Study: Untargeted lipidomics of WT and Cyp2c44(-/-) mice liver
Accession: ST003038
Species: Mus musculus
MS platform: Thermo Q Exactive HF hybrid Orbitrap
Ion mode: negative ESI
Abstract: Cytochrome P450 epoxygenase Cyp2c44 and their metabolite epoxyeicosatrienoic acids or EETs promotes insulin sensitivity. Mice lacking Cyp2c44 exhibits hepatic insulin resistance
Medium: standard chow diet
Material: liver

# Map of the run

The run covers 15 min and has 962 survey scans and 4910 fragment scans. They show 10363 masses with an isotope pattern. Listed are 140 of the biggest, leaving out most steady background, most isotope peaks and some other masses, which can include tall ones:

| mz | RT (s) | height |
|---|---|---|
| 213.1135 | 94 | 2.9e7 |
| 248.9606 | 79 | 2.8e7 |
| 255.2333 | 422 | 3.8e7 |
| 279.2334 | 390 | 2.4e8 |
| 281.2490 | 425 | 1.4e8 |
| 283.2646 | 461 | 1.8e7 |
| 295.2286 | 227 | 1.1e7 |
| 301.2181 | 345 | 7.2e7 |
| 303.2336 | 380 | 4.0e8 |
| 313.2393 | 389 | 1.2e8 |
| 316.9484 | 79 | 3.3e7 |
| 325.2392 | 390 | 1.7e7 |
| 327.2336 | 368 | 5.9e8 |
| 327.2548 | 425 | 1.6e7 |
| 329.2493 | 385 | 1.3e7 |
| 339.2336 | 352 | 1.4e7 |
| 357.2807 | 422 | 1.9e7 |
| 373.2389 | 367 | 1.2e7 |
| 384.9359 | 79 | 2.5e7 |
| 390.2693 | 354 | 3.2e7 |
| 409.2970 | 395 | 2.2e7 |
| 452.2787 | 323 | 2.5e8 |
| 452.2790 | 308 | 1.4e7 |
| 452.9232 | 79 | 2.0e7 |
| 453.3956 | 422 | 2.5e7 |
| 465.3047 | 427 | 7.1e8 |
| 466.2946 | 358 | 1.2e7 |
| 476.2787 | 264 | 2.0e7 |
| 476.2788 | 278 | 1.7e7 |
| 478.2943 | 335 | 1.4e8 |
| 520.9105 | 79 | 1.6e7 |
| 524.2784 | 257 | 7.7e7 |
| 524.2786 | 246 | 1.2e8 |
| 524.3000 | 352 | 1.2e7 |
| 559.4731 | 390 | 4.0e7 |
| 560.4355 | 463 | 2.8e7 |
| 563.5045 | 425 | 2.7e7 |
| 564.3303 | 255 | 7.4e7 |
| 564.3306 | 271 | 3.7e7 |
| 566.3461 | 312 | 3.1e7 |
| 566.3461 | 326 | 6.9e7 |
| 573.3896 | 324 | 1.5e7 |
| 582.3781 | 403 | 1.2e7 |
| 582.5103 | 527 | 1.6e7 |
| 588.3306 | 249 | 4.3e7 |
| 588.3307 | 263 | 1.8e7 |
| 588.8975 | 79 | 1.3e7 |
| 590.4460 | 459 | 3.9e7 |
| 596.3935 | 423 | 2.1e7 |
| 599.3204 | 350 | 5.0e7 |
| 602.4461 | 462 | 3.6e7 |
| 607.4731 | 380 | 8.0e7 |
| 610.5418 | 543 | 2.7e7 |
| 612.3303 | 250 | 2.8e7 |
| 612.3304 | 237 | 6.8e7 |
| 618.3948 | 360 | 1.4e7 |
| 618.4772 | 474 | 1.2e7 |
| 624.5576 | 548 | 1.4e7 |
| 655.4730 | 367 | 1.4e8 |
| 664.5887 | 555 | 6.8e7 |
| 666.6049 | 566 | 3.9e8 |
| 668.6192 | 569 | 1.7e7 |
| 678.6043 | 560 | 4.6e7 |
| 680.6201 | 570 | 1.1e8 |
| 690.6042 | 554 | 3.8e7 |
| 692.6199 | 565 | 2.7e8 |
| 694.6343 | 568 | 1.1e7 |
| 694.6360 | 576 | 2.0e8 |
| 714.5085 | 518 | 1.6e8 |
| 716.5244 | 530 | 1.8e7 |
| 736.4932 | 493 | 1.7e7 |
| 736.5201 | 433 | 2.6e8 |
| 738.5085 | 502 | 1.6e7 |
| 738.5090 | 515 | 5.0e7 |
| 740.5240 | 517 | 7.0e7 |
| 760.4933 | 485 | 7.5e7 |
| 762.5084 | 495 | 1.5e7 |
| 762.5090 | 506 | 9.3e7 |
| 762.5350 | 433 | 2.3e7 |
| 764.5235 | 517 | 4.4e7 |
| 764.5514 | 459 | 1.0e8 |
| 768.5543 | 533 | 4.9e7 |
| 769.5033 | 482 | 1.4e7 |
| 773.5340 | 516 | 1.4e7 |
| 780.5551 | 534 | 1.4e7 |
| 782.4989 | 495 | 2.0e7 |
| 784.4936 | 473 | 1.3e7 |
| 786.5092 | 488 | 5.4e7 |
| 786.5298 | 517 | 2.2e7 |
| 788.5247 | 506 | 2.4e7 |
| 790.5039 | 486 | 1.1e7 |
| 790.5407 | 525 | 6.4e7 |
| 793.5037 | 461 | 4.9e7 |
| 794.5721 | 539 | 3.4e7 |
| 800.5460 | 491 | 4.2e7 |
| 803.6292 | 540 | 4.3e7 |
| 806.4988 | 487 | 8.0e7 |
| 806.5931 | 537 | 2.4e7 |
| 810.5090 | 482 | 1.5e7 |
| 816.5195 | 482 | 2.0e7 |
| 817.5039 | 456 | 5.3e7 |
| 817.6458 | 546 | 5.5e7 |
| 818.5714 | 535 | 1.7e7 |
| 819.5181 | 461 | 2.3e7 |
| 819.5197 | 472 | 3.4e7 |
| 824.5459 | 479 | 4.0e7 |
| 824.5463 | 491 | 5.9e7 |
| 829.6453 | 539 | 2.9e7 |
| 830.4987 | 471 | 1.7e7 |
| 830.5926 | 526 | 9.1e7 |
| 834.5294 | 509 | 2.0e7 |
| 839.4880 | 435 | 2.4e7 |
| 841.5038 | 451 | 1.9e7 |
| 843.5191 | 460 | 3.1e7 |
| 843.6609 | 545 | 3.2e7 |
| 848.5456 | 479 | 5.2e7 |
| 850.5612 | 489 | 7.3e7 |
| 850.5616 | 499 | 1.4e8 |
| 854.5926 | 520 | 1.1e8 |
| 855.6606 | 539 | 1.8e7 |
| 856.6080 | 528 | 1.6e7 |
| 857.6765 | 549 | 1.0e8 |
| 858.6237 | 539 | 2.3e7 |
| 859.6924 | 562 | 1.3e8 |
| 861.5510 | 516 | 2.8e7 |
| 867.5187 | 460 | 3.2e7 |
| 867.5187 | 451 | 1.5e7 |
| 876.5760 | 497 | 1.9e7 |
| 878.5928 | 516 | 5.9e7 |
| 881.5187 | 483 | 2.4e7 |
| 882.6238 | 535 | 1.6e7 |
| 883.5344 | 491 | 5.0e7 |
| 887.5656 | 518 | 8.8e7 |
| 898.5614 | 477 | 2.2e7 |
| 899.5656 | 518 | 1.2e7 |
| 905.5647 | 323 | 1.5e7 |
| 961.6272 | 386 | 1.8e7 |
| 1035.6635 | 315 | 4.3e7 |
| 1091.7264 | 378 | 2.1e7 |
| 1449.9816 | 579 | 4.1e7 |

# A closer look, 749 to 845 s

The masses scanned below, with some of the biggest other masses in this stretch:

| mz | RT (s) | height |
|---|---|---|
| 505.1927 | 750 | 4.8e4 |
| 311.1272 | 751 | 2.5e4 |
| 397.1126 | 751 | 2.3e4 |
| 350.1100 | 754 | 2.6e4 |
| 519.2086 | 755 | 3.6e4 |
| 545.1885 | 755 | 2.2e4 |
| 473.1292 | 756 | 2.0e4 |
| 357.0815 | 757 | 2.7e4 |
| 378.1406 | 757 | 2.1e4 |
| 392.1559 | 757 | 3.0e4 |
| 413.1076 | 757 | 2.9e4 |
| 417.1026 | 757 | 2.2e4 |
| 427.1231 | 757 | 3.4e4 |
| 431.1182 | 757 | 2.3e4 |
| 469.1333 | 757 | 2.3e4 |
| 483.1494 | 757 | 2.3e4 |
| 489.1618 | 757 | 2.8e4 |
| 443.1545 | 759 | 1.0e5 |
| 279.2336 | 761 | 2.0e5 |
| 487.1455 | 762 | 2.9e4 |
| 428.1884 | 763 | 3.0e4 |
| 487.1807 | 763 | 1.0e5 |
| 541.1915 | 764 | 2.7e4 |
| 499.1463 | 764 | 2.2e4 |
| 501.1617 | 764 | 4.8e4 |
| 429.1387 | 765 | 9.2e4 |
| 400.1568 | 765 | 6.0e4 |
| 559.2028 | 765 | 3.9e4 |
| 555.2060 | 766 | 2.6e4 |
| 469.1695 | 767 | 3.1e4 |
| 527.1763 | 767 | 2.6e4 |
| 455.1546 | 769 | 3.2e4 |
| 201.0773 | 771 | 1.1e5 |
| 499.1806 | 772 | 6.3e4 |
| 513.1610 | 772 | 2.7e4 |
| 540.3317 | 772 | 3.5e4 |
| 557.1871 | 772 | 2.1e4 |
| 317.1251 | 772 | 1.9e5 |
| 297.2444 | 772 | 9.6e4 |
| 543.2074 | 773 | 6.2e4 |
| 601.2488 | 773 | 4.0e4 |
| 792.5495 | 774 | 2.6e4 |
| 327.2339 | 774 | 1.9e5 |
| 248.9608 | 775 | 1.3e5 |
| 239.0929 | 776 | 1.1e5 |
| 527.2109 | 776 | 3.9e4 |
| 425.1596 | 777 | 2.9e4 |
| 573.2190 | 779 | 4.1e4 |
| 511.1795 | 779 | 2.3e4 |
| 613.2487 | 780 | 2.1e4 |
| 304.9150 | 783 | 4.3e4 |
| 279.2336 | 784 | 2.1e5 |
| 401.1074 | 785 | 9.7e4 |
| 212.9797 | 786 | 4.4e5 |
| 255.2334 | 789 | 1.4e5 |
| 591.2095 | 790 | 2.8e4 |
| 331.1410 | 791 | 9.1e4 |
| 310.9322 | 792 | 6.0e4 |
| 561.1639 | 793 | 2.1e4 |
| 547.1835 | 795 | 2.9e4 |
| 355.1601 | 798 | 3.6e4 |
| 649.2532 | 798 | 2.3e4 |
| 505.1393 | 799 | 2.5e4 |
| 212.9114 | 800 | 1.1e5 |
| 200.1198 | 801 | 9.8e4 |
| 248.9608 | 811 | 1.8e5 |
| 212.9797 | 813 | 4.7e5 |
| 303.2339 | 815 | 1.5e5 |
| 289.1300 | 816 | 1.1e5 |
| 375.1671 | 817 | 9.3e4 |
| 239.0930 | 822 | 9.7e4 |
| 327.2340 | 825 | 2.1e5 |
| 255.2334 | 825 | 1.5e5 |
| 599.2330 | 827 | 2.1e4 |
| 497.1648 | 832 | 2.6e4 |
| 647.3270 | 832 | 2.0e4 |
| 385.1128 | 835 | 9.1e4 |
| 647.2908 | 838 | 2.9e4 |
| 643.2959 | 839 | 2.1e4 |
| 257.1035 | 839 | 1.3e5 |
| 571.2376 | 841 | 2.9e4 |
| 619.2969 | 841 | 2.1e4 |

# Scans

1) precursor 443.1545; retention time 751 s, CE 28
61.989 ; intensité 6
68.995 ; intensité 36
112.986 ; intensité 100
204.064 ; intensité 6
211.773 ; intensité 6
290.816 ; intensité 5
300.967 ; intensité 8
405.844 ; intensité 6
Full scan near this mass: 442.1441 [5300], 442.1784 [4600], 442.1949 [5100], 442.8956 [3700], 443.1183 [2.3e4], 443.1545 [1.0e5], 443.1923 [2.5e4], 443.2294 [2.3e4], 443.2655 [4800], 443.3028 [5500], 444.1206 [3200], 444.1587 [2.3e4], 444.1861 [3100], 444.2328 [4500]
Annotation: Tentative composition C18H28NaO11-. This ion alone may not settle the call. (p = 0.56).
Peak formulas, by exact mass: 68.995: CH2NaO2-; 112.986: C2H2NaO4-

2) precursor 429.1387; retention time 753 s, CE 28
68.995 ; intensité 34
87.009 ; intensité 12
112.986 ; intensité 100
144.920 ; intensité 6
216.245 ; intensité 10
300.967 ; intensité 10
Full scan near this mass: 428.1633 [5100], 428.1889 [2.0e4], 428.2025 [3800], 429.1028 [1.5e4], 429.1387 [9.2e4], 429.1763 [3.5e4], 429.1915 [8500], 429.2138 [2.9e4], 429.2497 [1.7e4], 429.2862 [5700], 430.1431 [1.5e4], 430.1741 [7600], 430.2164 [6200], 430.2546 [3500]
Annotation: Tentative composition C17H24F3O9-. This ion alone may not settle the call. (p = 0.76) The spectrum may be mixed.
Peak formulas, by exact mass: 68.995: CF3-; 87.009: C3H3O3-; 112.986: C2F3O2-

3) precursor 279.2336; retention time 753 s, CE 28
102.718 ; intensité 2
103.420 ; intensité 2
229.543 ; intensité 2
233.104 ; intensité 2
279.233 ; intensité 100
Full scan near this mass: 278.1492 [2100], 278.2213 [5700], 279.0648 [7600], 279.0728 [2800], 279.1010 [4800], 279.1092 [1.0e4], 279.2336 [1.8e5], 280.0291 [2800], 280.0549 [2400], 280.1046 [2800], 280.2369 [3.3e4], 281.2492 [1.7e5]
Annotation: Tentative composition C18H31O2-. This scan alone may not settle the call.

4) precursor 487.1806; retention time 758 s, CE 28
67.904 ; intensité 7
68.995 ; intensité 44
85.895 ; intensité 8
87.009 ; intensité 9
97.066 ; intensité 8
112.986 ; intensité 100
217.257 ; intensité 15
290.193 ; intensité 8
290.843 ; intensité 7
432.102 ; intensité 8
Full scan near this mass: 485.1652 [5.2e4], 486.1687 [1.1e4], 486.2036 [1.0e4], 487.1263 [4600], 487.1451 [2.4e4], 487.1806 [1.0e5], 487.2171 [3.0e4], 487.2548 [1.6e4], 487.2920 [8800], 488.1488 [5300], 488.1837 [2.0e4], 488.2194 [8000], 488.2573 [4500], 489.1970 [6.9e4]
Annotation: Low-mass fragments fit 97.066 C6H9O-, 87.009 C3H3O3-.

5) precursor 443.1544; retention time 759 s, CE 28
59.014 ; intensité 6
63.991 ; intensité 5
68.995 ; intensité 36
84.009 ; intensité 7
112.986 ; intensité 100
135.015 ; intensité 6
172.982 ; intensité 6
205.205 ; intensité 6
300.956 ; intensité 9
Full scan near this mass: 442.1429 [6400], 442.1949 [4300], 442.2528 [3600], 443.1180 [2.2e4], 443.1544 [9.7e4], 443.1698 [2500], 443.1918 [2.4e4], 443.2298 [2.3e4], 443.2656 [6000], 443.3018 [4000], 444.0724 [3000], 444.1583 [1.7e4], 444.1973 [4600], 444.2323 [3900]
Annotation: Tentative composition C18H28NaO11-. This ion alone may not settle the call. (p = 0.56).
Peak formulas, by exact mass: 59.014: C2H3O2-; 68.995: CH2NaO2-; 112.986: C2H2NaO4-

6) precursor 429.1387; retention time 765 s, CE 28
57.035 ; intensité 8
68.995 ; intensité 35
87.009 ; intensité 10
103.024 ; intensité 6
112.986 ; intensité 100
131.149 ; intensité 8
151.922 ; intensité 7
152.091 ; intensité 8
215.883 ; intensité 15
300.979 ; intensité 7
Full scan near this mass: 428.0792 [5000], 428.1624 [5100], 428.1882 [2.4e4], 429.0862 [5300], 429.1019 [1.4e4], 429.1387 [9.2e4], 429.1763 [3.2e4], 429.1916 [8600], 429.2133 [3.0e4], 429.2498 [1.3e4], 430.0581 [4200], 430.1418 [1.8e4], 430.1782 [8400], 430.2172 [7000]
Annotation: Low-mass fragments fit 87.009 C3H3O3-, 57.035 C3H5O-. The spectrum may be mixed.

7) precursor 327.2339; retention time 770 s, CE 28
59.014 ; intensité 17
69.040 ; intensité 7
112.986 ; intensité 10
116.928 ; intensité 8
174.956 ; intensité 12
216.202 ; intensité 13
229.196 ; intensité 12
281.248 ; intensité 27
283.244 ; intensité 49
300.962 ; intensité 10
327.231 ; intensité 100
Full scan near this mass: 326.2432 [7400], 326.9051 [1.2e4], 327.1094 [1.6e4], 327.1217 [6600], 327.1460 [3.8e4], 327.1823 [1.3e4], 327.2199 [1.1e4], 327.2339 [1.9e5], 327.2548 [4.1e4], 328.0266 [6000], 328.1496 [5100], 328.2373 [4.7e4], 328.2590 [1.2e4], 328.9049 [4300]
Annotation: Losses from the precursor: CO2 to 283.244. Low-mass fragments fit 59.014 C2H3O2-.

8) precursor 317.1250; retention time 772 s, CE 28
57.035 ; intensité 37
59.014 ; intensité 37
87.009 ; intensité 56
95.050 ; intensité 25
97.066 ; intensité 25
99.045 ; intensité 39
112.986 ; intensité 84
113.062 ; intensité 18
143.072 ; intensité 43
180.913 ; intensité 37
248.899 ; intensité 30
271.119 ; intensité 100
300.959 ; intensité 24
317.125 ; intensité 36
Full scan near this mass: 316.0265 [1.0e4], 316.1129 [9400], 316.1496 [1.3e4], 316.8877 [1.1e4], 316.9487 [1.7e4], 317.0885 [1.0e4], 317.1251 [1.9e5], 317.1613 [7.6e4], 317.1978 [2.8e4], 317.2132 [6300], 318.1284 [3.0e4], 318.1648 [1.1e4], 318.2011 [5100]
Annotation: Tentative composition C14H21O8-. This ion alone may not settle the call. (p = 0.67).
Peak formulas, by exact mass: 57.035: C3H5O-; 59.014: C2H3O2-; 87.009: C3H3O3-; 95.050: C6H7O-; 97.066: C6H9O-; 99.045: C5H7O2-; 113.062: C6H9O2-; 143.072: C7H11O3-; 271.119: C13H19O6- loss of CH2O2; 317.125: C14H21O8- (precursor)

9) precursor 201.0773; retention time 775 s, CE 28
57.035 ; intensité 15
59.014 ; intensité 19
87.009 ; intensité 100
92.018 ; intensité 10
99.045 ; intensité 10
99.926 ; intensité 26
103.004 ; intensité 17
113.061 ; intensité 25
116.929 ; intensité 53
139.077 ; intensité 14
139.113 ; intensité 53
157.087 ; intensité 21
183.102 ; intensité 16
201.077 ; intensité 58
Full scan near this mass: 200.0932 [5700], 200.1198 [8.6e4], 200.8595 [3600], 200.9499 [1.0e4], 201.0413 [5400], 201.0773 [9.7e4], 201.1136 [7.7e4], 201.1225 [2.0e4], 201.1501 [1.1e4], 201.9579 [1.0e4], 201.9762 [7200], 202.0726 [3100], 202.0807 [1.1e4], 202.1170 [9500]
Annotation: Tentative composition C9H13O5-. This spectrum alone may not be enough to confirm it. (p = 0.71) The spectrum may be mixed.
Peak formulas, by exact mass: 57.035: C3H5O-; 59.014: C2H3O2-; 87.009: C3H3O3-; 99.045: C5H7O2-; 103.004: C3H3O4- loss of C6H10O; 113.061: C6H9O2- loss of C3H4O3; 139.077: C8H11O2- loss of CH2O3; 157.087: C8H13O3- loss of CO2; 201.077: C9H13O5- (precursor)

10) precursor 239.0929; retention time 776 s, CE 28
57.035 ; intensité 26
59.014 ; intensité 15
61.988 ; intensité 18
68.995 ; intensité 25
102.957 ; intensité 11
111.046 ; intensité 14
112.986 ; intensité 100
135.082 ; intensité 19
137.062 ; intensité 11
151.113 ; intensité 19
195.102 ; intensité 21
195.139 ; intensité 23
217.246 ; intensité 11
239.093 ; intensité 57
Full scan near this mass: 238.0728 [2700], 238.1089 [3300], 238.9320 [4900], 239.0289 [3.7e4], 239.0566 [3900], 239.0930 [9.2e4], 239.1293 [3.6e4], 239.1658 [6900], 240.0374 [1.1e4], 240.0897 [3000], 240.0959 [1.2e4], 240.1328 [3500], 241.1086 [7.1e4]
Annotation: Ion formula C12H15O5-; adduct and structure open. This ion alone may not settle the call.

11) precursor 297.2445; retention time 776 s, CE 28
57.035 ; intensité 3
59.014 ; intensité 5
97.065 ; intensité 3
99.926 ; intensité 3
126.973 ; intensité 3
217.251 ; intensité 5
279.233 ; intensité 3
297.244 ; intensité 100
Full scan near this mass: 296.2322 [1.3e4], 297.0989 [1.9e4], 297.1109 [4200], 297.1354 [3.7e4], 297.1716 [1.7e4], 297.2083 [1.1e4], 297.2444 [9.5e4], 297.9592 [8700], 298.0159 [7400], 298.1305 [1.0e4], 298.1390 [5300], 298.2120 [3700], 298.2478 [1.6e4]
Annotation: Ion formula C18H33O3-; adduct and structure open. (p = 0.96).
Peak formulas, by exact mass: 57.035: C3H5O-; 59.014: C2H3O2-; 97.065: C6H9O-; 279.233: C18H31O2- loss of H2O; 297.244: C18H33O3- (precursor)

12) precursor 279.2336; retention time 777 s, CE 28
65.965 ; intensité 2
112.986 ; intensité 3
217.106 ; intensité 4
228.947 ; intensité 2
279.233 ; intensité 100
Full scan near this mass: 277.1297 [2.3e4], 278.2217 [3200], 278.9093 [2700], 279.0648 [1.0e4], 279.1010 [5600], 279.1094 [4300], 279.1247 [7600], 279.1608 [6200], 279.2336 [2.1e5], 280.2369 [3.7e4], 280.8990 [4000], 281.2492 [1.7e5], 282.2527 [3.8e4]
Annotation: Tentative composition C18H31O2-. May be an in-source fragment.

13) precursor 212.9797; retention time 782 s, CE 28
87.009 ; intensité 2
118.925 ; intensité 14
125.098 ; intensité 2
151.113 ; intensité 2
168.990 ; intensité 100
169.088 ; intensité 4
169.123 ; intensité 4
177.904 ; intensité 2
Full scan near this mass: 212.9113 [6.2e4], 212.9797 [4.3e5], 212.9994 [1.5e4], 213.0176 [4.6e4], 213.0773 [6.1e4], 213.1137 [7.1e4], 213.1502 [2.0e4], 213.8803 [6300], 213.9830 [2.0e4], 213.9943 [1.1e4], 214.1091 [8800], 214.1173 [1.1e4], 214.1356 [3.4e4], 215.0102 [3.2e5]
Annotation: Tentatively PFBA, O=C(O)C(F)(F)C(F)(F)C(F)(F)F (C4HF7O2, [M-H]-). (p = 0.57).
Structure candidates for C4HF7O2 [M-H]-, most likely first: PFBA, O=C(O)C(F)(F)C(F)(F)C(F)(F)F, p=57%; not listed, p=43%
Peak formulas, by exact mass: 168.990: C3F7- loss of CO2

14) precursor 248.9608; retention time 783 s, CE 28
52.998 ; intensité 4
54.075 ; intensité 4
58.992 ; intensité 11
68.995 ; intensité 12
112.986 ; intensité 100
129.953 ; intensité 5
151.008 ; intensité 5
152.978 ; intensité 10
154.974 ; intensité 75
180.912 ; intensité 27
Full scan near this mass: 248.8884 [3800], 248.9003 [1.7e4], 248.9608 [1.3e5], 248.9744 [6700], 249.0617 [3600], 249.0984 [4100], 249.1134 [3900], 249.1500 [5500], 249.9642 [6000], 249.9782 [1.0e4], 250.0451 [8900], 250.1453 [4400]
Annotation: Reads as inorganic or metal-containing ion. (p = 0.80)

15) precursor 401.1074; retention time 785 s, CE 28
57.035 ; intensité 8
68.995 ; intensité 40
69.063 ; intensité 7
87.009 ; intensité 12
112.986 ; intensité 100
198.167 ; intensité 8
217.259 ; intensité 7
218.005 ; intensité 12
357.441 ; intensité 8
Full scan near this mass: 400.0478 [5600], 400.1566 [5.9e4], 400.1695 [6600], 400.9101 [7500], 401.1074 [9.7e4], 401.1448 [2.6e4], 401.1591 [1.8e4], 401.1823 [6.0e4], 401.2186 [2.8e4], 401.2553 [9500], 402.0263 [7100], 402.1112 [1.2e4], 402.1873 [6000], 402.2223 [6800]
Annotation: Low-mass fragments fit 87.009 C3H3O3-, 57.035 C3H5O-. The spectrum may be mixed.

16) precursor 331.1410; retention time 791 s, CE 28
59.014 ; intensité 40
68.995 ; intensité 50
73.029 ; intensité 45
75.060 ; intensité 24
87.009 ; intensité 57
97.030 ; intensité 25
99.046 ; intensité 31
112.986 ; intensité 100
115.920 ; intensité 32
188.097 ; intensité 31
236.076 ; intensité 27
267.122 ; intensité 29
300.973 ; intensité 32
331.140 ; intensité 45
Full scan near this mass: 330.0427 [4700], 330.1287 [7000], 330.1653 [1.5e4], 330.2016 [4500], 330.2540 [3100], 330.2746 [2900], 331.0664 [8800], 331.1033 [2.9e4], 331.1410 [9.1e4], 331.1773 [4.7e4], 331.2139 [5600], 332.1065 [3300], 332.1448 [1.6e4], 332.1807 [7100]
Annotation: Tentative composition C15H23O8-. This scan alone may not settle the call. The spectrum may be mixed.

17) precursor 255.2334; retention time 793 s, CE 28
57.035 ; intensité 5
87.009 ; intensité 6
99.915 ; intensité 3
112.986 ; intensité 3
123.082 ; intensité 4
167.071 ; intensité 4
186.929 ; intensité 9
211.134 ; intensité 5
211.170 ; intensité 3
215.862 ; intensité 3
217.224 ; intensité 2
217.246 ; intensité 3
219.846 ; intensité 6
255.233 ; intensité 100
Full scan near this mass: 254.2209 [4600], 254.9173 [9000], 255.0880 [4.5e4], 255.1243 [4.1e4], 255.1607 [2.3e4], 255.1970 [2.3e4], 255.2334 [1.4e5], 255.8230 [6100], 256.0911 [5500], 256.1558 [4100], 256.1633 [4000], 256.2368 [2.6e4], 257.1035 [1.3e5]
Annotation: Tentative composition C16H31O2-. May be an in-source fragment. The spectrum may be mixed.

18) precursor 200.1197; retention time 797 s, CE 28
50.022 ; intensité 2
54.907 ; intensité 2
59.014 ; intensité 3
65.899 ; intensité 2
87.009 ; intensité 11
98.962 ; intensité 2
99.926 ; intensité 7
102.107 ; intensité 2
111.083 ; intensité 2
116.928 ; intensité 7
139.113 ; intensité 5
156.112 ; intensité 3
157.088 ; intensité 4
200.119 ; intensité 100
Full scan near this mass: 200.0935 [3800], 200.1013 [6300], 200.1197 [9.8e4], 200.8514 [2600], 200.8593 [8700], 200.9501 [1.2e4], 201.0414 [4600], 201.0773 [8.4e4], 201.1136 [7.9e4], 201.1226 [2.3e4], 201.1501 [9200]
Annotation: Low-mass fragments fit 139.113 C9H15O-.

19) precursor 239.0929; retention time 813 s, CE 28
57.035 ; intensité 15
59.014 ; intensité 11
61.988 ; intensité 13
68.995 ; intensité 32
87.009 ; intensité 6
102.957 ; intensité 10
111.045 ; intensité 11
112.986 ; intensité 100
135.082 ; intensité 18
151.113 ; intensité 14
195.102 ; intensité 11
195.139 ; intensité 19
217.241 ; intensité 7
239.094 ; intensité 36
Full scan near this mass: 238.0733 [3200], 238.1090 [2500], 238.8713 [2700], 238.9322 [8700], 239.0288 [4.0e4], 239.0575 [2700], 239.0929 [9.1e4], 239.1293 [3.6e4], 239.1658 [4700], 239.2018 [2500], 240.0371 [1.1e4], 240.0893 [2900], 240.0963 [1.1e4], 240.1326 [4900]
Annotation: Ion formula C12H15O5-; adduct and structure open. This ion alone may not settle the call. Some main peaks are unassigned, so the spectrum may be mixed. The spectrum may be mixed.

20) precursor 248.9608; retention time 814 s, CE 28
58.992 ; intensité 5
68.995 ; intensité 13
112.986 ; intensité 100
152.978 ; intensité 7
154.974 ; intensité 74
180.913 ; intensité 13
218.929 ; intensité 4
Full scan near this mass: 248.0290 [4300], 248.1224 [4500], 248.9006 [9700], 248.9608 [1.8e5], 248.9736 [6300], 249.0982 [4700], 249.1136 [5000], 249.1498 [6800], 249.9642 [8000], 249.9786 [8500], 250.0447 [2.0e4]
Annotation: Reads as inorganic or metal-containing ion. (p = 0.80)

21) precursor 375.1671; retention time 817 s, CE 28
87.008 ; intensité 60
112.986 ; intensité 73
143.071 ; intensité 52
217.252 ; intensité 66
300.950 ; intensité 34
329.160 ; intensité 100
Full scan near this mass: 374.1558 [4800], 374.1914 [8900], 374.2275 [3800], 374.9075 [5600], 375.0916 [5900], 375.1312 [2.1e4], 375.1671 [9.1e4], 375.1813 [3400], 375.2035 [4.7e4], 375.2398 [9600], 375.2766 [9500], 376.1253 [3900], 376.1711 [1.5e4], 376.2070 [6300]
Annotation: Tentative composition C17H27O9-. This scan alone may not settle the call. (p = 0.78) The spectrum may be mixed.
Peak formulas, by exact mass: 87.008: C3H3O3-; 143.071: C7H11O3-; 329.160: C16H25O7- loss of CH2O2

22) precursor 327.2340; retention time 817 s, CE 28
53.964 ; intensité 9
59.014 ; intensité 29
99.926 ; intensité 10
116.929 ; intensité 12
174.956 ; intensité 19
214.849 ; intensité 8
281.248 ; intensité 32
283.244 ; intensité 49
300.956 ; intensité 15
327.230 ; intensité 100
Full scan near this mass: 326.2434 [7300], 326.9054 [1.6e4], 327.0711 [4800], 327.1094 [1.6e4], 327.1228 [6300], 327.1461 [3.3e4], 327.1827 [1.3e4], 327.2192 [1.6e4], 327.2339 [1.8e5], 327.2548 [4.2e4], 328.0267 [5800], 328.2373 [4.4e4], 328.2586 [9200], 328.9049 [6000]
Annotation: Losses from the precursor: CO2 to 283.244. Low-mass fragments fit 59.014 C2H3O2-.

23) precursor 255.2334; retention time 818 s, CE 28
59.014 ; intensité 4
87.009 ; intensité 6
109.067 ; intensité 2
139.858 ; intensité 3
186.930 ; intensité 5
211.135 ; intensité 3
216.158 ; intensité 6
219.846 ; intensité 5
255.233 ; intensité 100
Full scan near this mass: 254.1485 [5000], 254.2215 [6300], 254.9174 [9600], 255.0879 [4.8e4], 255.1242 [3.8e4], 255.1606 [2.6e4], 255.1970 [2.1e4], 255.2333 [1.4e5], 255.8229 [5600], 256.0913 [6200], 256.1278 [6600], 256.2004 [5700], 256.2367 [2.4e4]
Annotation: Tentative composition C16H31O2-. May be an in-source fragment. The spectrum may be mixed.

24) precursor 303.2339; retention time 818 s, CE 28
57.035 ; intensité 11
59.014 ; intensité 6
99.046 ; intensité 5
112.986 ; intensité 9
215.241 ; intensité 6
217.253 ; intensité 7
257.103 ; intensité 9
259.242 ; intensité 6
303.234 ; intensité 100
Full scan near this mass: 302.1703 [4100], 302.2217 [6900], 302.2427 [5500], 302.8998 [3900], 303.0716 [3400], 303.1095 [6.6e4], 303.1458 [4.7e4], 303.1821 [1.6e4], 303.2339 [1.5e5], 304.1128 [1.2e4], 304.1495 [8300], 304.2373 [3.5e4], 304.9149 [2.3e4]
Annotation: Ion formula C20H31O2-; adduct and structure open. This scan alone may not settle the call.

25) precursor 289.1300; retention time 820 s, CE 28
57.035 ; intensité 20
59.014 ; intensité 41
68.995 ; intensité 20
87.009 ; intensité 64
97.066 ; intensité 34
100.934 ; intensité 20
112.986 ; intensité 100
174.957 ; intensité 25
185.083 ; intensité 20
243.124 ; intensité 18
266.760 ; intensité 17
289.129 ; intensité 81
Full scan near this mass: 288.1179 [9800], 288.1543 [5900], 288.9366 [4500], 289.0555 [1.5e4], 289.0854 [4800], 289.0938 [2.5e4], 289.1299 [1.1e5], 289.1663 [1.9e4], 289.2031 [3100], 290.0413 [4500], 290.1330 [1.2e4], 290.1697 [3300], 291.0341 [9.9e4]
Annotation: Tentative composition C13H21O7-. This ion alone may not settle the call. (p = 0.90).
Peak formulas, by exact mass: 57.035: C3H5O-; 59.014: C2H3O2-; 87.009: C3H3O3-; 97.066: C6H9O-; 185.083: C9H13O4-; 243.124: C12H19O5- loss of CH2O2; 289.129: C13H21O7- (precursor)

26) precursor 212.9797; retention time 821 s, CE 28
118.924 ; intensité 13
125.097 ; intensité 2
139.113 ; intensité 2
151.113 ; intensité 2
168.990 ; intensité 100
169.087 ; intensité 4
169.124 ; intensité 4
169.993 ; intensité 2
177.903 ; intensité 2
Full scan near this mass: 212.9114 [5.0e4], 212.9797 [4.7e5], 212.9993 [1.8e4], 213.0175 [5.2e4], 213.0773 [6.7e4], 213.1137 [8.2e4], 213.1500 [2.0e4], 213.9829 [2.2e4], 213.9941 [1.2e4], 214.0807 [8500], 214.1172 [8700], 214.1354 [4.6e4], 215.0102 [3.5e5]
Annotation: Tentatively PFBA, O=C(O)C(F)(F)C(F)(F)C(F)(F)F (C4HF7O2, [M-H]-). (p = 0.57).
Structure candidates for C4HF7O2 [M-H]-, most likely first: PFBA, O=C(O)C(F)(F)C(F)(F)C(F)(F)F, p=57%; not listed, p=43%
Peak formulas, by exact mass: 168.990: C3F7- loss of CO2

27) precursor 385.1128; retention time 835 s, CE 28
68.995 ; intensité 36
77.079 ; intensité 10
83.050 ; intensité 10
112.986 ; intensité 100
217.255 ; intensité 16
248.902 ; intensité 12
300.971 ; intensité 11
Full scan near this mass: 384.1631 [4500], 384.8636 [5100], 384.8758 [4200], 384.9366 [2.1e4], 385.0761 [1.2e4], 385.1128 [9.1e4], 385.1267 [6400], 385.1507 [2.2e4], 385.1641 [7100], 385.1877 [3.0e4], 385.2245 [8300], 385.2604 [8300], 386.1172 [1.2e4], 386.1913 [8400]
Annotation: Tentative composition C15H20F3O8-. This ion alone may not settle the call. (p = 0.68) The spectrum may be mixed.
Peak formulas, by exact mass: 68.995: CF3-; 83.050: C5H7O-; 112.986: C2F3O2-

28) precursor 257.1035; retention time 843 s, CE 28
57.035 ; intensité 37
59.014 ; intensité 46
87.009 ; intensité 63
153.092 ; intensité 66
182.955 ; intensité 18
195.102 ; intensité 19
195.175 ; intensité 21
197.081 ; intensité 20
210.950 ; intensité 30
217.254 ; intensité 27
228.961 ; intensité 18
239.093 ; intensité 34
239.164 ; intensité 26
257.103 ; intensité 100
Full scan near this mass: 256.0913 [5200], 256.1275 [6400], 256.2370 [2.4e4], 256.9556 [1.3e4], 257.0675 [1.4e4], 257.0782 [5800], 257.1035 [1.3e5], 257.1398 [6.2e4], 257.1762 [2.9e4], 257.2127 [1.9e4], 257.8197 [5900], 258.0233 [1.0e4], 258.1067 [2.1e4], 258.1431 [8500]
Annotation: Ion formula C12H17O6-; adduct and structure open. This scan alone may not settle the call. (p = 0.97) The spectrum may be mixed.
Peak formulas, by exact mass: 57.035: C3H5O-; 59.014: C2H3O2-; 87.009: C3H3O3-; 153.092: C9H13O2-; 195.102: C11H15O3- loss of CH2O3; 239.093: C12H15O5- loss of H2O; 257.103: C12H17O6- (precursor)

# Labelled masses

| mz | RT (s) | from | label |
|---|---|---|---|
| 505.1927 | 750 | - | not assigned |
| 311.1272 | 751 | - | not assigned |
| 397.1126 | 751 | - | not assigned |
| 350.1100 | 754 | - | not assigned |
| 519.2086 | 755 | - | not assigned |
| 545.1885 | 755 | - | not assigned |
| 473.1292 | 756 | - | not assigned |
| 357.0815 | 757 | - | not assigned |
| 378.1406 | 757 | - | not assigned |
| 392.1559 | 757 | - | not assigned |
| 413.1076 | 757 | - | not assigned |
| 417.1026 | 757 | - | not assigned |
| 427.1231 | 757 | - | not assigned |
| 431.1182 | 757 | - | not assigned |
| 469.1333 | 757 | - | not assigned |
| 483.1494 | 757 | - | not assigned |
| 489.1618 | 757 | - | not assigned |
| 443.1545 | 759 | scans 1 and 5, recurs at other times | tentatively C18H28NaO11- (perhaps background, or a peak's tail) |
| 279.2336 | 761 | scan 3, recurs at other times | tentatively C18H31O2- (perhaps background, or a peak's tail) |
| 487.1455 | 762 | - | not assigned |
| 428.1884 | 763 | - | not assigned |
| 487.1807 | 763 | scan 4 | not assigned |
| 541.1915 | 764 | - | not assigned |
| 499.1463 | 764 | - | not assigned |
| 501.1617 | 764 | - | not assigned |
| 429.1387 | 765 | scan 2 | tentatively C17H24F3O9- (the spectrum may be mixed) |
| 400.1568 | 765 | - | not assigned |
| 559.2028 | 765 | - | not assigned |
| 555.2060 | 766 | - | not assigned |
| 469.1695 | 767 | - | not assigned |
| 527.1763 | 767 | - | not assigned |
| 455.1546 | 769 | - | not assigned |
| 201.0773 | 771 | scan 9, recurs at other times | tentatively C9H13O5- (the spectrum may be mixed) (perhaps background, or a peak's tail) |
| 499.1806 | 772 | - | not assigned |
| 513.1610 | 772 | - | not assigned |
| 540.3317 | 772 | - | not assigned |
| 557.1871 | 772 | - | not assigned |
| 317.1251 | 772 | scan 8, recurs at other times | tentatively C14H21O8- (perhaps background, or a peak's tail) |
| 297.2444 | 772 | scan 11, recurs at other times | C18H33O3- (perhaps background, or a peak's tail) |
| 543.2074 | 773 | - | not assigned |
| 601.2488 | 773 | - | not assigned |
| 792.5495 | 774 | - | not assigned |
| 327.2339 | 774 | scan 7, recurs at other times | not assigned (perhaps background, or a peak's tail) |
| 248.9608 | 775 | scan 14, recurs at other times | probably an inorganic or metal-containing ion (perhaps background, or a peak's tail) |
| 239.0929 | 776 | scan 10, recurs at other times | probably C12H15O5- (perhaps background, or a peak's tail) |
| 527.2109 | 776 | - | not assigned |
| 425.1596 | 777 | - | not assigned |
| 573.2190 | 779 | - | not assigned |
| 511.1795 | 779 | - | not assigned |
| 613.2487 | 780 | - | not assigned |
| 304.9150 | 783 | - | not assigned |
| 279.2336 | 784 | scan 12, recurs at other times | tentatively C18H31O2- (perhaps background, or a peak's tail) |
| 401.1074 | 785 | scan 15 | not assigned |
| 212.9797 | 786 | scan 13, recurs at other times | tentatively PFBA, C4HF7O2 [M-H]-, usually a lab contaminant (perhaps background, or a peak's tail) |
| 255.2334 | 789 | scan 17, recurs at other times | tentatively C16H31O2- (the spectrum may be mixed) (perhaps background, or a peak's tail) |
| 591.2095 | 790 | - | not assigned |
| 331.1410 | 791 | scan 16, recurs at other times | tentatively C15H23O8- (the spectrum may be mixed) (perhaps background, or a peak's tail) |
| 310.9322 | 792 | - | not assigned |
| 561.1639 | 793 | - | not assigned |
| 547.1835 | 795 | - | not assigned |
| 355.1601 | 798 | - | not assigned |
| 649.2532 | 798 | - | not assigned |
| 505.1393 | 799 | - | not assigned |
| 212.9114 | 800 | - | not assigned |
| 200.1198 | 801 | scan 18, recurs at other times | not assigned (perhaps background, or a peak's tail) |
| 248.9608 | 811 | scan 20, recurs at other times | probably an inorganic or metal-containing ion (perhaps background, or a peak's tail) |
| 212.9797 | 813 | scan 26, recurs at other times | tentatively PFBA, C4HF7O2 [M-H]-, usually a lab contaminant (perhaps background, or a peak's tail) |
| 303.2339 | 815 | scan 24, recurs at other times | probably C20H31O2- (perhaps background, or a peak's tail) |
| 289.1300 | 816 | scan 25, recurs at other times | tentatively C13H21O7- (perhaps background, or a peak's tail) |
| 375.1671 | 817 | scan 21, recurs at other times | tentatively C17H27O9- (the spectrum may be mixed) (perhaps background, or a peak's tail) |
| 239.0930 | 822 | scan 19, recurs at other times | probably C12H15O5- (the spectrum may be mixed) (perhaps background, or a peak's tail) |
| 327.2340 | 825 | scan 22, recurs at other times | not assigned (perhaps background, or a peak's tail) |
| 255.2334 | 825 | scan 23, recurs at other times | tentatively C16H31O2- (the spectrum may be mixed) (perhaps background, or a peak's tail) |
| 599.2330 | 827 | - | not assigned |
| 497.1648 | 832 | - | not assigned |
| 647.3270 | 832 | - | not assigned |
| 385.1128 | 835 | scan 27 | tentatively C15H20F3O8- (the spectrum may be mixed) |
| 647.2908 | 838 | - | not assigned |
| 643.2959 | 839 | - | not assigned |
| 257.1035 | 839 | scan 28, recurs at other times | probably C12H17O6- (the spectrum may be mixed) (perhaps background, or a peak's tail) |
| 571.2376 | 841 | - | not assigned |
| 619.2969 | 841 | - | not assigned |